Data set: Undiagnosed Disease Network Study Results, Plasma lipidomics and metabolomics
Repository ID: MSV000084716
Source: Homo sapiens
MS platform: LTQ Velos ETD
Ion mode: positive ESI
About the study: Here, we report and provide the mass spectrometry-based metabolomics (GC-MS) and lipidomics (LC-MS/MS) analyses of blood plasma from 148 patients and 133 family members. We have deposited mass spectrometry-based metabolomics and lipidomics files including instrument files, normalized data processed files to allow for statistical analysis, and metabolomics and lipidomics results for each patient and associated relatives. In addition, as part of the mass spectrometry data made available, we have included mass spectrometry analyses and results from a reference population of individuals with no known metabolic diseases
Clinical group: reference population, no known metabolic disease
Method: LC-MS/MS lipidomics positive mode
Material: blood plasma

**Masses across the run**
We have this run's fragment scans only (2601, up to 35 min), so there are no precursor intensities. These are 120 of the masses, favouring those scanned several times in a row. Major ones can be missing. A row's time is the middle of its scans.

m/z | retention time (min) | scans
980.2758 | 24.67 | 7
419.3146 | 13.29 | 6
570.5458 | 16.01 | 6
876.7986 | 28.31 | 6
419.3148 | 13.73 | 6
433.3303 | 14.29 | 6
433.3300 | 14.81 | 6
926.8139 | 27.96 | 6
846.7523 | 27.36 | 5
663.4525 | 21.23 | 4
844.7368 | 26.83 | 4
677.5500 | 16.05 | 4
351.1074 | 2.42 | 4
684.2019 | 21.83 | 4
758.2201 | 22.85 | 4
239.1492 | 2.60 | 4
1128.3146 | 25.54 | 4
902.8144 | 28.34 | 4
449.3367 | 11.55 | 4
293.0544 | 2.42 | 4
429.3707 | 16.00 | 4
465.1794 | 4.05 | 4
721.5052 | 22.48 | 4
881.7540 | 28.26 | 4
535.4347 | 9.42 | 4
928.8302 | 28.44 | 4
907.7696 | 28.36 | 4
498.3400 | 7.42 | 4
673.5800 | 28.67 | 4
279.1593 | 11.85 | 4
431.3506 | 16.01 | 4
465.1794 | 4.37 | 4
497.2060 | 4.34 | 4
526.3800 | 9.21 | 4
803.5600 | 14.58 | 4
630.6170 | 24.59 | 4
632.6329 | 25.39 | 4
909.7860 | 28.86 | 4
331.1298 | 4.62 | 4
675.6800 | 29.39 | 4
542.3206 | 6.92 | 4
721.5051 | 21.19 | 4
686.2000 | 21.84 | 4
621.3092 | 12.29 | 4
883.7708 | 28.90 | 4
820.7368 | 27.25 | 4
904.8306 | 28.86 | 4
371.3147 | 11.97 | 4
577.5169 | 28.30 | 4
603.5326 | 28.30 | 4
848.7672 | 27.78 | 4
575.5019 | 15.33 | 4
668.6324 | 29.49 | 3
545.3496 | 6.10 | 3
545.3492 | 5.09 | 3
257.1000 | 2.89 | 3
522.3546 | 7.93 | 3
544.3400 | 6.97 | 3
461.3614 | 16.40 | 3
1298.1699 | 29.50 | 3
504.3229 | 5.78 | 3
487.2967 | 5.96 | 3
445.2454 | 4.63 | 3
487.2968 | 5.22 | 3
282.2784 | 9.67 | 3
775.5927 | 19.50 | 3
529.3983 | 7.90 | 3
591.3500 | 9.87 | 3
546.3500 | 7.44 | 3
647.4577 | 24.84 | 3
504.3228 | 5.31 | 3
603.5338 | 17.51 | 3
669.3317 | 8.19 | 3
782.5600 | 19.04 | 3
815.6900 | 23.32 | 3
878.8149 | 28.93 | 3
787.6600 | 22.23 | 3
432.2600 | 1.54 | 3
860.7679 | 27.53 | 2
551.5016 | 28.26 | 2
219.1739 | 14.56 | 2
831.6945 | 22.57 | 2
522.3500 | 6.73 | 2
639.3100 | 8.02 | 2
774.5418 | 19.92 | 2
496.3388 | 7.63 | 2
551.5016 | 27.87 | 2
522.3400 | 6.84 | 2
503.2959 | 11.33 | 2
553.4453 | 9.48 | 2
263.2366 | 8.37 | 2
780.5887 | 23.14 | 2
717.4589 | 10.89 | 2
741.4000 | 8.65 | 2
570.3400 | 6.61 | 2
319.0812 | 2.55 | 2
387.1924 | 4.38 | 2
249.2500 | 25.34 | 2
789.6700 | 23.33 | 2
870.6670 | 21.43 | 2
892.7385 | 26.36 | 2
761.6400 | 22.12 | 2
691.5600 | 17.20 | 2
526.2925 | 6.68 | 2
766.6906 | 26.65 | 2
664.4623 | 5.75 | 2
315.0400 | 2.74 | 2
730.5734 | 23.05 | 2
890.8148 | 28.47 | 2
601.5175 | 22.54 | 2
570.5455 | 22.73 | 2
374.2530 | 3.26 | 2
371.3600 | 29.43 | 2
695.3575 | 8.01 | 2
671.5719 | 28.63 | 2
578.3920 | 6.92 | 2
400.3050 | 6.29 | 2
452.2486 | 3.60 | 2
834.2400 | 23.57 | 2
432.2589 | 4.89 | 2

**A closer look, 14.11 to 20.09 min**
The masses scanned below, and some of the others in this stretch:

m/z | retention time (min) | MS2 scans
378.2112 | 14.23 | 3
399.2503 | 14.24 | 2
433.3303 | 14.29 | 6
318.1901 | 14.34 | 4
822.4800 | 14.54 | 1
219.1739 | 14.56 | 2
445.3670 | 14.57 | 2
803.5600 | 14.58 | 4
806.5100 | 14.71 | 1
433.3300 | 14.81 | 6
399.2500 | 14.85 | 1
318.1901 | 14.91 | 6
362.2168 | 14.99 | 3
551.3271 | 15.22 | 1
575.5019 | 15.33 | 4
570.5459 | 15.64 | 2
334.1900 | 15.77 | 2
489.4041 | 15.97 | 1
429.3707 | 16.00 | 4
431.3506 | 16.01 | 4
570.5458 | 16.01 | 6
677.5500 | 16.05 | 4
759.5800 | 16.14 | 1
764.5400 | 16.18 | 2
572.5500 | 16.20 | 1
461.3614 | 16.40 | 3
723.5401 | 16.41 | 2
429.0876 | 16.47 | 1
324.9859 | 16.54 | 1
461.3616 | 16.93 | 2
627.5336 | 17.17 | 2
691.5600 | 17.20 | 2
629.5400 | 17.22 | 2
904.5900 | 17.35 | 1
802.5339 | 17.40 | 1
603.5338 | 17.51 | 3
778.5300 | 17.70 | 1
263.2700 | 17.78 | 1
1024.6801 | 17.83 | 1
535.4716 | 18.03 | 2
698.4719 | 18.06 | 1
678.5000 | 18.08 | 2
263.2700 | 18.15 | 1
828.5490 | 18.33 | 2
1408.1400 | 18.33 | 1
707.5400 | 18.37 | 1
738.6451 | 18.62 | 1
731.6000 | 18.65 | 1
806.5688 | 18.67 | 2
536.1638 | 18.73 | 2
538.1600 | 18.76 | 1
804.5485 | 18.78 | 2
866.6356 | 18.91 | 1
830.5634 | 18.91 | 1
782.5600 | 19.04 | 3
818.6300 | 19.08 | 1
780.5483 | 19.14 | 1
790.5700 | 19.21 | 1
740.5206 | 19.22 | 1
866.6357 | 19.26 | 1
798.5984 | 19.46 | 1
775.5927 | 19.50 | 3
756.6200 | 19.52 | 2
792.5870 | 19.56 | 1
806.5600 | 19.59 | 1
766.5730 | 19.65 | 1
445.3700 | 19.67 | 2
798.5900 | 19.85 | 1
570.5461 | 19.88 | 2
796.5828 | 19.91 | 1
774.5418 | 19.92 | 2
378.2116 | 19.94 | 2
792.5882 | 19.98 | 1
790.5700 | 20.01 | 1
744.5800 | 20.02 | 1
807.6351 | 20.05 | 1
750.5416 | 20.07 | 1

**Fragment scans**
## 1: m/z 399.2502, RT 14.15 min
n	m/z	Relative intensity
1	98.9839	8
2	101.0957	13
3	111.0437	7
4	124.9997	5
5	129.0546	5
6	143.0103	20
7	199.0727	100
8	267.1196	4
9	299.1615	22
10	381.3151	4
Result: Tentative: Tri(butoxyethyl)phosphate (C18H39O7P, [M+H]+), CCCCOCCOP(=O)(OCCOCCCC)OCCOCCCC, or a close isomer. Belongs to Organic acids and derivatives > Organic phosphoric acids and derivatives.
Assigned peaks:
98.9839 H4O4P+
101.0957 C6H13O+
124.9997 C2H6O4P+
143.0103 C2H8O5P+
199.0727 C6H16O5P+
299.1615 C12H28O6P+

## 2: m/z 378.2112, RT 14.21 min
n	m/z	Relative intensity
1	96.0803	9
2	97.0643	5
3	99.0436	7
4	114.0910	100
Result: Best ion formula, uncertain: C17H32NO8+. Estimated probability 0.64.
Assigned peaks:
96.0803 C6H10N+
97.0643 C6H9O+
99.0436 C5H7O2+
114.0910 C6H12NO+

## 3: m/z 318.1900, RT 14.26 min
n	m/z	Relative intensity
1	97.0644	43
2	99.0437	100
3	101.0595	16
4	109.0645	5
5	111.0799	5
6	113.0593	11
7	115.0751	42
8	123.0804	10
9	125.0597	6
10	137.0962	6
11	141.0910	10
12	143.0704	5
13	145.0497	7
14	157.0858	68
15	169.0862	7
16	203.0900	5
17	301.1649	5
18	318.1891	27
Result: Composition C15H28NO6+; not identified further. Estimated probability 0.99.
Assigned peaks:
97.0644 C6H9O+
99.0437 C5H7O2+
101.0595 C5H9O2+
109.0645 C7H9O+
111.0799 C7H11O+
113.0593 C6H9O2+
115.0751 C6H11O2+
123.0804 C8H11O+
125.0597 C7H9O2+
137.0962 C9H13O+
141.0910 C8H13O2+
143.0704 C7H11O3+
145.0497 C6H9O4+
157.0858 C8H13O3+
169.0862 C9H13O3+
301.1649 C15H25O6+ loss of NH3
318.1891 C15H28NO6+ (precursor)

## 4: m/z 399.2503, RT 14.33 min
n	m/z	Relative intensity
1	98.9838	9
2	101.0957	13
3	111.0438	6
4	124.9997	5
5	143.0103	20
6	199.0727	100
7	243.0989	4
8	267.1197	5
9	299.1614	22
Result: Tentative: Tri(butoxyethyl)phosphate (C18H39O7P, [M+H]+), CCCCOCCOP(=O)(OCCOCCCC)OCCOCCCC, or a close isomer. Class: Organic acids and derivatives > Organic phosphoric acids and derivatives.
Assigned peaks:
98.9838 H4O4P+
101.0957 C6H13O+
124.9997 C2H6O4P+
143.0103 C2H8O5P+
199.0727 C6H16O5P+
243.0989 C8H20O6P+
299.1614 C12H28O6P+

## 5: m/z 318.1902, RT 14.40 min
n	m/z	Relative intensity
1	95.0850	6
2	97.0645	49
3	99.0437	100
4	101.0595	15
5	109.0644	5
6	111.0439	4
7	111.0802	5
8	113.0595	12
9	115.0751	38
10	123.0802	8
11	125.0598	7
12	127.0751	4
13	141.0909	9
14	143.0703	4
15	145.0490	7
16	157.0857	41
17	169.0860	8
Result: Composition C15H28NO6+; not identified further. Estimated probability 0.99.
Assigned peaks:
95.0850 C7H11+
97.0645 C6H9O+
99.0437 C5H7O2+
101.0595 C5H9O2+
109.0644 C7H9O+
111.0439 C6H7O2+
111.0802 C7H11O+
113.0595 C6H9O2+
115.0751 C6H11O2+
123.0802 C8H11O+
125.0598 C7H9O2+
127.0751 C7H11O2+
141.0909 C8H13O2+
143.0703 C7H11O3+
145.0490 C6H9O4+
157.0857 C8H13O3+
169.0860 C9H13O3+

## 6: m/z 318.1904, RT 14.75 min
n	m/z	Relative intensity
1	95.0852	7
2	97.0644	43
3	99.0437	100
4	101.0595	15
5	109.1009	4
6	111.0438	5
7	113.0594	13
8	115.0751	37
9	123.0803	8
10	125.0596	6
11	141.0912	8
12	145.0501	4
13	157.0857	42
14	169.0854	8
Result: Ion C15H28NO6+, likely [M+NH4]+ of C15H24O6; structure open. Estimated probability 0.93.
Assigned peaks:
95.0852 C7H11+
97.0644 C6H9O+
99.0437 C5H7O2+
101.0595 C5H9O2+
109.1009 C8H13+
111.0438 C6H7O2+
113.0594 C6H9O2+
115.0751 C6H11O2+
123.0803 C8H11O+
125.0596 C7H9O2+
141.0912 C8H13O2+
145.0501 C6H9O4+
157.0857 C8H13O3+
169.0854 C9H13O3+

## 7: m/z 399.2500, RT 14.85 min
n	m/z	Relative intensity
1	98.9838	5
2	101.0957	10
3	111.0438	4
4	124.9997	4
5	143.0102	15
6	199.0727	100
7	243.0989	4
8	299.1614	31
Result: Formula C18H39O7P, ion [M+H]+. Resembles Tri(butoxyethyl)phosphate (CCCCOCCOP(=O)(OCCOCCCC)OCCOCCCC) but not peak for peak; possibly an isomer.
Assigned peaks:
98.9838 H4O4P+
101.0957 C6H13O+
124.9997 C2H6O4P+
143.0102 C2H8O5P+
199.0727 C6H16O5P+
243.0989 C8H20O6P+
299.1614 C12H28O6P+

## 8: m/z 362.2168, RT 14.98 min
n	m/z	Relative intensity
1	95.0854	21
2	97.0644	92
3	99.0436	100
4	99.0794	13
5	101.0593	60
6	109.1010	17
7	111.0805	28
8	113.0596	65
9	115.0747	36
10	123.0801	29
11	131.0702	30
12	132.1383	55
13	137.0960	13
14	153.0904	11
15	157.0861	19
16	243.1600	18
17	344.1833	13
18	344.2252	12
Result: Composition C17H32NO7+; not identified further. Estimated probability 0.97.
Assigned peaks:
95.0854 C7H11+
97.0644 C6H9O+
99.0436 C5H7O2+
99.0794 C6H11O+
101.0593 C5H9O2+
109.1010 C8H13+
111.0805 C7H11O+
113.0596 C6H9O2+
115.0747 C6H11O2+
123.0801 C8H11O+
131.0702 C6H11O3+
137.0960 C9H13O+
153.0904 C9H13O2+
157.0861 C8H13O3+
344.1833 C17H28O7+•

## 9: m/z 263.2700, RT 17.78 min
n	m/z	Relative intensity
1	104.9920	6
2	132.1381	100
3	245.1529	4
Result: Best ion formula, uncertain: C14H35N2O2+. Estimated probability 0.74.
Assigned peaks:
132.1381 C7H18NO+

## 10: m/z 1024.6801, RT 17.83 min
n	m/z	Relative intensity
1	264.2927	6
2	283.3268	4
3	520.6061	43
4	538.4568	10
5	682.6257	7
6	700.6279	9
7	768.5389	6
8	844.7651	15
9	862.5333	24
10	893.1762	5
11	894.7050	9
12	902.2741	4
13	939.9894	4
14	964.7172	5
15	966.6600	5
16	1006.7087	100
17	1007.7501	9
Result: Best ion formula, uncertain: C52H98NO18+. A better scan would help confirm this. Much of the strong signal is not assigned to this ion.

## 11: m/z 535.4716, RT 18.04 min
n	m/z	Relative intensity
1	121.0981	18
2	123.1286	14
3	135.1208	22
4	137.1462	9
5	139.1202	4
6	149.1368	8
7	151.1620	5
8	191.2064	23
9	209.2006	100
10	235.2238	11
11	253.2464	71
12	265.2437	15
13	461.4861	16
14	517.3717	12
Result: Composition C34H63O4+; not identified further. A better scan would help confirm this.

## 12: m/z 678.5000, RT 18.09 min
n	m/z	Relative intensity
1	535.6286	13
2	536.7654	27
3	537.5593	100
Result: Reads as inorganic or metal-containing ion. Estimated probability 0.80.

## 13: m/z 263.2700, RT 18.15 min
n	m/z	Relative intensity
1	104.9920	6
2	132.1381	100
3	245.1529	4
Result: Best ion formula, uncertain: C14H35N2O2+. Estimated probability 0.74.
Assigned peaks:
132.1381 C7H18NO+

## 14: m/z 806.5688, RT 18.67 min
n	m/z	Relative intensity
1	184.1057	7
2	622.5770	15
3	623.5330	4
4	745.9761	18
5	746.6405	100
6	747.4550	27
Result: Best ion formula, uncertain: C46H81NO8P+. A better scan would help confirm this. Much of the strong signal is not assigned to this ion.

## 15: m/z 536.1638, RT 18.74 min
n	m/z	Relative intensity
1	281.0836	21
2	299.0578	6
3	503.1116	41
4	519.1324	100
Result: Reads as siloxane background ion. A better scan would help confirm this. Estimated probability 0.93.

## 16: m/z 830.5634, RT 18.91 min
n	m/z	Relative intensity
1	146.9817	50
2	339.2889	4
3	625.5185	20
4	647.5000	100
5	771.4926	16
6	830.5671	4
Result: Ion C46H82NNaO8P+, likely [M+Na]+ of C46H82NO8P; structure open. Estimated probability 0.78. Class: Glycerophospholipids.
Assigned peaks:
146.9817 C2H5NaO4P+
339.2889 C21H39O3+
625.5185 C41H69O4+
771.4926 C43H73NaO8P+ loss of C3H9N
830.5671 C46H82NNaO8P+ (precursor)

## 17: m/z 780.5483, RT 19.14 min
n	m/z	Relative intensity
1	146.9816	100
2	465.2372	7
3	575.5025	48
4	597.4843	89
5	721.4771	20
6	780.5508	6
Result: Ion C42H80NNaO8P+, likely [M+Na]+ of C42H80NO8P; structure open. Estimated probability 0.83. Class: Glycerophospholipids.
Assigned peaks:
146.9816 C2H5NaO4P+
465.2372 C23H39NaO6P+
721.4771 C39H71NaO8P+ loss of C3H9N
780.5508 C42H80NNaO8P+ (precursor)

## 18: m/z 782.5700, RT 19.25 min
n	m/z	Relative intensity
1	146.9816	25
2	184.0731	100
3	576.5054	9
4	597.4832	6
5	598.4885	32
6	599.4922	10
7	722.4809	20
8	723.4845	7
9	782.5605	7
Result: Best ion formula, uncertain: C42H82NNaO8P+. Estimated probability 0.64. Class: Glycerophospholipids.
Assigned peaks:
146.9816 C2H5NaO4P+
782.5605 C42H82NNaO8P+ (precursor)

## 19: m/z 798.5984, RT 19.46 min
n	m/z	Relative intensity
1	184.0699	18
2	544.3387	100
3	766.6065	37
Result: Best ion formula, uncertain: C45H85NO8P+.
Assigned peaks:
544.3387 C28H51NO7P+

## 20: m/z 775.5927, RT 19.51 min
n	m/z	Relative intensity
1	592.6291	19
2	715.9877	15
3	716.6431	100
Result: Best ion formula, uncertain: C42H84N2O8P+. A better scan would help confirm this. Much of the strong signal is not assigned to this ion.

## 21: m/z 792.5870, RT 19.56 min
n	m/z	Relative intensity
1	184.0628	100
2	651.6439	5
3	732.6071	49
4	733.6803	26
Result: Best ion formula, uncertain: C46H83NO7P+. A better scan would help confirm this. Much of the strong signal is not assigned to this ion.

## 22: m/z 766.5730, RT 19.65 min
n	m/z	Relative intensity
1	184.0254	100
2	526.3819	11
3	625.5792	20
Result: Best ion formula, uncertain: C44H81NO7P+. A better scan would help confirm this.

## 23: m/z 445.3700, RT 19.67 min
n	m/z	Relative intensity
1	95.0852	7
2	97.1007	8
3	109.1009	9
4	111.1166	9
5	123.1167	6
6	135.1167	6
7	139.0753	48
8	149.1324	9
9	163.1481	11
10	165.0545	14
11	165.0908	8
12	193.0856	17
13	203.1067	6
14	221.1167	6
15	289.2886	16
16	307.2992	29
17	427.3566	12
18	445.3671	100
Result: Tentative formulas, best first: C26H53O3S+ 0.66. If right, neutral C26H52O3S, [M+H]+. Under C26H53O3S+: fragments: 307.2992 C21H39O+, 163.1481 C12H19+, 149.1324 C11H17+, 139.0753 C8H11O2+, 135.1167 C10H15+, 123.1167 C9H15+, 111.1166 C8H15+, 109.1009 C8H13+, 97.1007 C7H13+, 95.0852 C7H11+.

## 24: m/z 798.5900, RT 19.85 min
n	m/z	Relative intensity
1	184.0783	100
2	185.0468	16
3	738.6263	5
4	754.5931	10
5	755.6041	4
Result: Composition C45H83NO8P+; not identified further. The selected precursor is its M+2 isotope peak.

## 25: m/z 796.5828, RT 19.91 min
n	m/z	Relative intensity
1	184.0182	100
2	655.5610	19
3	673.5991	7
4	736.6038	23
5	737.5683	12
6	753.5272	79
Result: Best ion formula, uncertain: C45H83NO8P+.

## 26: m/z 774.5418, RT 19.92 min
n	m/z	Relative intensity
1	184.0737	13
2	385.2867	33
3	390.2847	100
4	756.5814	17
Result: Best ion formula, uncertain: C45H77NO7P+.

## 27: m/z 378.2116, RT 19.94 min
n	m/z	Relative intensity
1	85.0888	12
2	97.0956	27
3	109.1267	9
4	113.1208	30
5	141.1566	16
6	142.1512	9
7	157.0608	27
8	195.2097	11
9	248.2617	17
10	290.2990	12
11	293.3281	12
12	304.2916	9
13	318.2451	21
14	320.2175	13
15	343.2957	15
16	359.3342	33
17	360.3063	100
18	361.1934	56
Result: Best ion formula, uncertain: C17H32NO8+. A better scan would help confirm this. Much of the strong signal is not assigned to this ion.

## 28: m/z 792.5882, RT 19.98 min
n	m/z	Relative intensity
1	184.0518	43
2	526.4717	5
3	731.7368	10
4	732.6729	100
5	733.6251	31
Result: Best ion formula, uncertain: C46H83NO7P+. Much of the strong signal is not assigned to this ion.

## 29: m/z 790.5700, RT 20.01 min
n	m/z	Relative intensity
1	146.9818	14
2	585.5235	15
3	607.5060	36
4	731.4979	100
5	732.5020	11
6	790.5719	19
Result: Ion C44H82NNaO7P+, likely [M+Na]+ of C44H82NO7P; structure open. Estimated probability 0.74.
Assigned peaks:
146.9818 C2H5NaO4P+
585.5235 C39H69O3+
731.4979 C41H73NaO7P+ loss of C3H9N
790.5719 C44H82NNaO7P+ (precursor)

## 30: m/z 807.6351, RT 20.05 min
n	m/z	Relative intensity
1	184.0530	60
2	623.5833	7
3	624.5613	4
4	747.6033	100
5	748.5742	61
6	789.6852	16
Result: Probably SM 42:5;O2, C47H87N2O6P, as [M+H]+. A better scan would help confirm this. Estimated probability 0.71.
Assigned peaks:
747.6033 C46H84O5P+ loss of CH4N2O
748.5742 C45H81O6P+•

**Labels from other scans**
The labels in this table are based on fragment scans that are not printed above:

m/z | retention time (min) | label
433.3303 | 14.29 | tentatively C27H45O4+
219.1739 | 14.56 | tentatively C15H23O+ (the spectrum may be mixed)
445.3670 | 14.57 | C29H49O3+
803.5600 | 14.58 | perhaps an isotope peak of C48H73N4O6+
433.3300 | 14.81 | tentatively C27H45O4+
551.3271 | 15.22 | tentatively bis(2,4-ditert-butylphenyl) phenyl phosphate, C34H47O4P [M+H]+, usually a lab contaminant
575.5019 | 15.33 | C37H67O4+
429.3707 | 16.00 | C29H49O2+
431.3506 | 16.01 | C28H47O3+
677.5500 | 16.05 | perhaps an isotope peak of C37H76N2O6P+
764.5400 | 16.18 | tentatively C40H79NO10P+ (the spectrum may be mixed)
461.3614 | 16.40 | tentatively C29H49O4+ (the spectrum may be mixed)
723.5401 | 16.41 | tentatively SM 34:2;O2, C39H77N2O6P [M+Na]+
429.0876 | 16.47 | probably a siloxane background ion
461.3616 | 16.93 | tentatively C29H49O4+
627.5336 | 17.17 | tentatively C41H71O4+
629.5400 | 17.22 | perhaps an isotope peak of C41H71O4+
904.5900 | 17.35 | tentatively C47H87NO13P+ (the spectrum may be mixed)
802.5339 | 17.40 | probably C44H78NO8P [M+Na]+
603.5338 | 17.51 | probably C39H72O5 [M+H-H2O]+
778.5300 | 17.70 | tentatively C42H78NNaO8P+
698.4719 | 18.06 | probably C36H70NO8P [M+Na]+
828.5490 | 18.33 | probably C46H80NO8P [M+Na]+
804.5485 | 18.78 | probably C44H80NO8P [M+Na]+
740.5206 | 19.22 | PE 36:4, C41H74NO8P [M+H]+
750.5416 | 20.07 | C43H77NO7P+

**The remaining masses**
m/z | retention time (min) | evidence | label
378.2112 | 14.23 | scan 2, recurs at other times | tentatively C17H32NO8+ (perhaps background, or a peak's tail)
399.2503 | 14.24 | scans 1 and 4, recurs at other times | tentatively Tri(butoxyethyl)phosphate or an isomer, C18H39O7P [M+H]+, usually a lab contaminant (perhaps background, or a peak's tail)
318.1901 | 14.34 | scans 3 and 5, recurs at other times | C15H28NO6+ (perhaps background, or a peak's tail)
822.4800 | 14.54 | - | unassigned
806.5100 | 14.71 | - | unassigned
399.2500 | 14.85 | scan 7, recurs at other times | tentatively Tri(butoxyethyl)phosphate or an isomer, C18H39O7P [M+H]+, usually a lab contaminant (perhaps background, or a peak's tail)
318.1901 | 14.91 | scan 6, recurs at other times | probably C15H24O6 [M+NH4]+ (perhaps background, or a peak's tail)
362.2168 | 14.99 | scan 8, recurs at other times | C17H32NO7+ (perhaps background, or a peak's tail)
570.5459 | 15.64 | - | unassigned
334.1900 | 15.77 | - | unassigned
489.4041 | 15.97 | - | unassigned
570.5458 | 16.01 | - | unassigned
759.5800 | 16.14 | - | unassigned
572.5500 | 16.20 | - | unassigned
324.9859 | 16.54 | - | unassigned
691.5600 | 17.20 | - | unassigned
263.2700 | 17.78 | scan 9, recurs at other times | tentatively C14H35N2O2+ (perhaps background, or a peak's tail)
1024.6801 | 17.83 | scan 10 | tentatively C52H98NO18+ (the spectrum may be mixed)
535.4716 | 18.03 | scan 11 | probably C34H63O4+
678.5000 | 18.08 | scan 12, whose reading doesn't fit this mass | unassigned
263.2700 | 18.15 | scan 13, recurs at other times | tentatively C14H35N2O2+ (perhaps background, or a peak's tail)
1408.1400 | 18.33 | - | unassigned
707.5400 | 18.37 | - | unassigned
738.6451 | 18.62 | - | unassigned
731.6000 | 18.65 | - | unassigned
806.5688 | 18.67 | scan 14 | tentatively C46H81NO8P+ (the spectrum may be mixed)
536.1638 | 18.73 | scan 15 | probably a siloxane background ion
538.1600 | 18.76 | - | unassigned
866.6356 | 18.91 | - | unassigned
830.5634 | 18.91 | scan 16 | probably C46H82NO8P [M+Na]+
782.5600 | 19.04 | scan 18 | tentatively C42H82NNaO8P+
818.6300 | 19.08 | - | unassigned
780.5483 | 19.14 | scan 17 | probably C42H80NO8P [M+Na]+
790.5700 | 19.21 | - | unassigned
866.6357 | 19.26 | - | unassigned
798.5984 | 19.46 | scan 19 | tentatively C45H85NO8P+
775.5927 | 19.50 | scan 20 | tentatively C42H84N2O8P+ (the spectrum may be mixed)
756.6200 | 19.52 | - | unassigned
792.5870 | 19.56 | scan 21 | tentatively C46H83NO7P+ (the spectrum may be mixed)
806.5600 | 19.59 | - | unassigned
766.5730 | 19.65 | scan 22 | tentatively C44H81NO7P+
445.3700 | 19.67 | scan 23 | unassigned
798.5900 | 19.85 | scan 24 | perhaps an isotope peak of C45H83NO8P+
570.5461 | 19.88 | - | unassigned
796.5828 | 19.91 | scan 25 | tentatively C45H83NO8P+
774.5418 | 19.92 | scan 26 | tentatively C45H77NO7P+
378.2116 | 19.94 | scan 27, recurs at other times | tentatively C17H32NO8+ (the spectrum may be mixed) (perhaps background, or a peak's tail)
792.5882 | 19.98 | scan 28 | tentatively C46H83NO7P+ (the spectrum may be mixed)
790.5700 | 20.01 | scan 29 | probably C44H82NO7P [M+Na]+
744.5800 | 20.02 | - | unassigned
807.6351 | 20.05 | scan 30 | likely SM 42:5;O2, C47H87N2O6P [M+H]+